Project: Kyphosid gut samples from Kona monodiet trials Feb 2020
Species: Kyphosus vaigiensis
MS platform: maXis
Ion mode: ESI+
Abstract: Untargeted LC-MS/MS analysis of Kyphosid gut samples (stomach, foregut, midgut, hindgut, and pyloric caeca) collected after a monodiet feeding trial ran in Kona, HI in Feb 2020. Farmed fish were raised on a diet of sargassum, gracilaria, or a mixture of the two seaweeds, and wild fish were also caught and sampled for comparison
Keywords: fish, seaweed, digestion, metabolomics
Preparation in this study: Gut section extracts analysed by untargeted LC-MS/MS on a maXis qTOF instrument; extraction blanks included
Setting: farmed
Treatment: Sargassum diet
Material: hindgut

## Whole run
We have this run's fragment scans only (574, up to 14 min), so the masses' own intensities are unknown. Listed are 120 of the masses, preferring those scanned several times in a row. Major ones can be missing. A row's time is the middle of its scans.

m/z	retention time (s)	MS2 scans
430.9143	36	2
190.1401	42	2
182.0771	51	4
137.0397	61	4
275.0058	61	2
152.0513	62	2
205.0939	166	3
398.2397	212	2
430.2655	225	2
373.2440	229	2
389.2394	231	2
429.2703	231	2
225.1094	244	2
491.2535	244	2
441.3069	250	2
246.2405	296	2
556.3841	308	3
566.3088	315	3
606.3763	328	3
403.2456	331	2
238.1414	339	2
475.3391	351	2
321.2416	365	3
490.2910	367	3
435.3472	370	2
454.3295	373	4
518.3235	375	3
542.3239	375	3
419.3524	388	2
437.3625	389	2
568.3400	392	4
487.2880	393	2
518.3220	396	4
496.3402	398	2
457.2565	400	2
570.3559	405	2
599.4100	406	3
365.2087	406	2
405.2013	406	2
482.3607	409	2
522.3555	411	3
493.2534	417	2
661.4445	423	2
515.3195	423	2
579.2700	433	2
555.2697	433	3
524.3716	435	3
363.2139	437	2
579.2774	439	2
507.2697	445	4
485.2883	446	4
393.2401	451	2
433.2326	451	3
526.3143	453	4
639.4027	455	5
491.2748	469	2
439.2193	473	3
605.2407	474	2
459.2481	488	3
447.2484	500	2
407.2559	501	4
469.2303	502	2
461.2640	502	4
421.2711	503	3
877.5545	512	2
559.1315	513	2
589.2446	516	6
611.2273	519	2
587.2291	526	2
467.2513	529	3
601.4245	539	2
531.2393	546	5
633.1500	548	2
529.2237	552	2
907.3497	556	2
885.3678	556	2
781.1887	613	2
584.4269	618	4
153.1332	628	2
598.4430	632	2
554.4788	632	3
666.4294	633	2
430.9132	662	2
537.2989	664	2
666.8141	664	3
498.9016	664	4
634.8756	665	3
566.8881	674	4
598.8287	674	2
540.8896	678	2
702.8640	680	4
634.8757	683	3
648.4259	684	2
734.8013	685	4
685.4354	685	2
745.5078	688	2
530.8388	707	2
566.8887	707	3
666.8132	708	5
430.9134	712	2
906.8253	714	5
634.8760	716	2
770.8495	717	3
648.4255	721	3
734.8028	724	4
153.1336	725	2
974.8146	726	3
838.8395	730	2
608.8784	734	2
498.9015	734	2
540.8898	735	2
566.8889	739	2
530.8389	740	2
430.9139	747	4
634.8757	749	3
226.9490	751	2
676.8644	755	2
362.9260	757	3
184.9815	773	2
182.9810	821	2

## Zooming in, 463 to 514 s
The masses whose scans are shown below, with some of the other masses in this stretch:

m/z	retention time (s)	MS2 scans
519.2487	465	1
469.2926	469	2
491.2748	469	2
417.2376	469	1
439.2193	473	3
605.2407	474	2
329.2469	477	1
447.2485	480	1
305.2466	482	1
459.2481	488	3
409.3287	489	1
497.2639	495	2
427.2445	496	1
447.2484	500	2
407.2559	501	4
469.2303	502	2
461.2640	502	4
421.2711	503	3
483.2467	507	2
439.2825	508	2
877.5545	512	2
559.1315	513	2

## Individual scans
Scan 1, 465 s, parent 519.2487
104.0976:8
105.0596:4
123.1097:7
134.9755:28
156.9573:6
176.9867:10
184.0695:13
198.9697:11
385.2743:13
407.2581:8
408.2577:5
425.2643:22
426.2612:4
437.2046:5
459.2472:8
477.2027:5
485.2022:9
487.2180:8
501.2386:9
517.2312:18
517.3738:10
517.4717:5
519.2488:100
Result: Losses from the precursor: H2O to 501.2386, C3H6 to 477.2027.

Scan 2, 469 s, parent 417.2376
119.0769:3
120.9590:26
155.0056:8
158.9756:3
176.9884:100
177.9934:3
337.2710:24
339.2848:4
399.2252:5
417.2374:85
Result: Ion C19H39NaO6P+, likely [M+Na]+ of C19H39O6P; structure open.

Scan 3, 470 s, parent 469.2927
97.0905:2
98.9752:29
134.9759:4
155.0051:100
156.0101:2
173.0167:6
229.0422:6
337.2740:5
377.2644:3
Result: Tentatively the lipid LPG O-16:1 (C22H45O8P, [M+H]+). A better scan would help confirm this. Confidence 0.65.
Peaks:
  337.2740 C21H37O3+

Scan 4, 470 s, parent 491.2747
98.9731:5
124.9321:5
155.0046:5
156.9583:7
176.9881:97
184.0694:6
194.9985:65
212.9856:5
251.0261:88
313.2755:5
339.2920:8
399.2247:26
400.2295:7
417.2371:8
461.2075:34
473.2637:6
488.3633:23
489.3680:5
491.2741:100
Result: Appears at about the same time as scan 3, and together they fit one molecule, C22H45O8P, as [M+H]+ there and [M+Na]+ here. So this ion is probably C22H45NaO8P+.

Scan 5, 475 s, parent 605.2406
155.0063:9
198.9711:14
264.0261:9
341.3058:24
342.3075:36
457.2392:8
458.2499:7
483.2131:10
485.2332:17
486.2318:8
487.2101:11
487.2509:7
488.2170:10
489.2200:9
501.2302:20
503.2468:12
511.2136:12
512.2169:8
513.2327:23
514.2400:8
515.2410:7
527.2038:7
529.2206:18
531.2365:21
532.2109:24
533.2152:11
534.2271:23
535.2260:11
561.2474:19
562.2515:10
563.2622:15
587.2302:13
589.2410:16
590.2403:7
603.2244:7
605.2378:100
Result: Tentative composition C35H33N4O6+. A better scan would help confirm this.

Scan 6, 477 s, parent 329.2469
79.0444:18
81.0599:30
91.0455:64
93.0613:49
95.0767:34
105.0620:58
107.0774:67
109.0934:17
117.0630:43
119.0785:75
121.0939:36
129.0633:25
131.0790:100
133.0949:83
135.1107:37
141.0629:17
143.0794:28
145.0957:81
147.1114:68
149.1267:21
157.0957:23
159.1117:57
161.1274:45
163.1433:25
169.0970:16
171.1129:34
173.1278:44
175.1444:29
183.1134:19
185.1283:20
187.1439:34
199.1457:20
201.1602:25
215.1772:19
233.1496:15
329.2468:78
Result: Tentative composition C22H33O2+. A better scan would help confirm this. Some main peaks are unassigned, so the spectrum may be mixed.

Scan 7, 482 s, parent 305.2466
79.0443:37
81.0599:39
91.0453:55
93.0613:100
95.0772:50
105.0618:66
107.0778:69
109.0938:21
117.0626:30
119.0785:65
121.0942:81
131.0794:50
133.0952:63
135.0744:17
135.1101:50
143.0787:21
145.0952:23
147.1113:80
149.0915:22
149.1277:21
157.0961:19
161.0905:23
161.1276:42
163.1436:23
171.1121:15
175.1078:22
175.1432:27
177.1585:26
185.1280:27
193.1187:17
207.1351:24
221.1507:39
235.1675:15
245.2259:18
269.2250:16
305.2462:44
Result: Losses from the precursor: 2 H2O to 269.2250, C2H4O2 to 245.2259.

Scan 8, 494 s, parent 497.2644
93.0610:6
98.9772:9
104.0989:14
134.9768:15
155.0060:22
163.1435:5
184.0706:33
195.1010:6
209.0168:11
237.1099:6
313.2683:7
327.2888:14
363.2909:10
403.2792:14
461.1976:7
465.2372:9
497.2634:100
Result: Losses from the precursor: CH4O to 465.2372.

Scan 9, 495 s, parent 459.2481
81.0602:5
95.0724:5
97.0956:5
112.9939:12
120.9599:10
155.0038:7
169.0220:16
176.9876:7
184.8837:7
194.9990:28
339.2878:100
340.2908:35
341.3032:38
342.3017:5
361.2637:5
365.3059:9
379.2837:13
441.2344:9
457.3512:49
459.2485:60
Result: Ion C21H41NaO7P+, likely [M+Na]+ of C21H41O7P; structure open.

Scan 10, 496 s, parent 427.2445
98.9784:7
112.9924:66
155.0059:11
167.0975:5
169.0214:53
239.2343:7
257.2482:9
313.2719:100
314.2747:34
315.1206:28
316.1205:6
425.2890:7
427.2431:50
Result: Tentative composition C19H40O8P+. Some main peaks are unassigned, so the spectrum may be mixed.

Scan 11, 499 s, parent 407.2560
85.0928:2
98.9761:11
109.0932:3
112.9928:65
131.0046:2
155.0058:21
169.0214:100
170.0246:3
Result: Tentative composition C20H40O6P+. A better scan would help confirm this.

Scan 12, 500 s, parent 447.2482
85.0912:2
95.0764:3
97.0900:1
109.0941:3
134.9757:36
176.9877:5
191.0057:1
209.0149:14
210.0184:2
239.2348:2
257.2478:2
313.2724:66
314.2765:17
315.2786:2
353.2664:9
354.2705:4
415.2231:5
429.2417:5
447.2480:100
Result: [M+Na]+ of C20H41O7P; a weak lead is CCCCCCCCCCCCCCCC(=O)OCC(O)COP(=O)(O)OC or something close to it. Confidence 0.54. Class: Glycerophospholipids.
Peaks:
  447.2480 precursor
  415.2231 C19H37NaO6P+
  353.2664 C19H38NaO4+
  313.2724 C19H37O3+

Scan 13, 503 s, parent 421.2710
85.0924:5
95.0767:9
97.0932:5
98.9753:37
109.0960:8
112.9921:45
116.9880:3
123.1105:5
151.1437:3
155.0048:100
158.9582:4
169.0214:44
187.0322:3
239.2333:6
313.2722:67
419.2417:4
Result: Tentative composition C21H42O6P+. A better scan would help confirm this.

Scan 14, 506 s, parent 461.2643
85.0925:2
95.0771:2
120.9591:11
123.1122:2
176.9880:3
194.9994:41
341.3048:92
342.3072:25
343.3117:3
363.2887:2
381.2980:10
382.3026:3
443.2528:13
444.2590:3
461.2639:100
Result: Ion formula C21H43NaO7P+; adduct and structure open.

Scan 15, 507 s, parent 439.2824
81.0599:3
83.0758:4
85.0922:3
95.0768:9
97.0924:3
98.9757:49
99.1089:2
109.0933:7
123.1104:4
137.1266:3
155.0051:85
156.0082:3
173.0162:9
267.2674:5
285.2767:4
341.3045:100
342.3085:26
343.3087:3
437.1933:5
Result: Probably LPA 18:0, C21H43O7P, as [M+H]+.

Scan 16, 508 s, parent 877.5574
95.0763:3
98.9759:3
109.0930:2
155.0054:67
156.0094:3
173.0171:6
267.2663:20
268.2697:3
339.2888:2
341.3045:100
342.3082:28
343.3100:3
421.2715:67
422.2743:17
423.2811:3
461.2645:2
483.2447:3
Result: Appears at about the same time as scan 15, and the two masses fit one molecule, C21H43O7P, as [M+H]+ there and [2M+H]+ here. The ion is then C42H87O14P2+.
Peaks:
  341.3045 C21H41O3+

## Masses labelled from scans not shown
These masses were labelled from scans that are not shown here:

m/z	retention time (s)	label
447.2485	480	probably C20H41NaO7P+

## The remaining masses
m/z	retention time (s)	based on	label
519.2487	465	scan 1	unknown
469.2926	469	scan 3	tentatively LPG O-16:1, C22H45O8P [M+H]+
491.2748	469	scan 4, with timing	probably [M+Na]+ of the molecule that gives 469.2926 (tentatively LPG O-16:1)
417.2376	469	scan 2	probably C19H39O6P [M+Na]+
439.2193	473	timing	probably [M+2Na-H]+ of the molecule that gives 417.2376 (C19H39O6P)
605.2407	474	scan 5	tentatively C35H33N4O6+
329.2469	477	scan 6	tentatively C22H33O2+ (the spectrum may be mixed)
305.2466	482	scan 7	unknown
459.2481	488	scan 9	probably C21H41O7P [M+Na]+
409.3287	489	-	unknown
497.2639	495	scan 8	unknown
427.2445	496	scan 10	tentatively C19H40O8P+ (the spectrum may be mixed)
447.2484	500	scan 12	tentatively CCCCCCCCCCCCCCCC(=O)OCC(O)COP(=O)(O)OC or an isomer, C20H41O7P [M+Na]+
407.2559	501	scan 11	tentatively C20H40O6P+
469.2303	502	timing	probably [M+2Na-H]+ of the molecule that gives 447.2484 (tentatively CCCCCCCCCCCCCCCC(=O)OCC(O)COP(=O)(O)OC or an isomer)
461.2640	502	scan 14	probably C21H43NaO7P+
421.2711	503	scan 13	tentatively C21H42O6P+
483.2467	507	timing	probably [M+2Na-H]+ of the molecule that gives 439.2825 (likely LPA 18:0)
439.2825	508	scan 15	likely LPA 18:0, C21H43O7P [M+H]+
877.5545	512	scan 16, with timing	probably [2M+H]+ of the molecule that gives 439.2825 (likely LPA 18:0)
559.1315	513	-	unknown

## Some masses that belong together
- At 469 s, 2 masses probably come from one molecule, tentatively LPG O-16:1 (C22H45O8P): 469.2926 [M+H]+ and 491.2748 [M+Na]+.
- At 469 s, 2 masses probably come from one molecule, C19H39O6P: 417.2376 [M+Na]+ and 439.2193 [M+2Na-H]+.
- At 500 s, 2 masses probably come from one molecule, tentatively CCCCCCCCCCCCCCCC(=O)OCC(O)COP(=O)(O)OC or an isomer (C20H41O7P): 447.2484 [M+Na]+ and 469.2303 [M+2Na-H]+.
- At 508 s, 3 masses probably come from one molecule, likely LPA 18:0 (C21H43O7P): 439.2825 [M+H]+, 483.2467 [M+2Na-H]+ and 877.5545 [2M+H]+.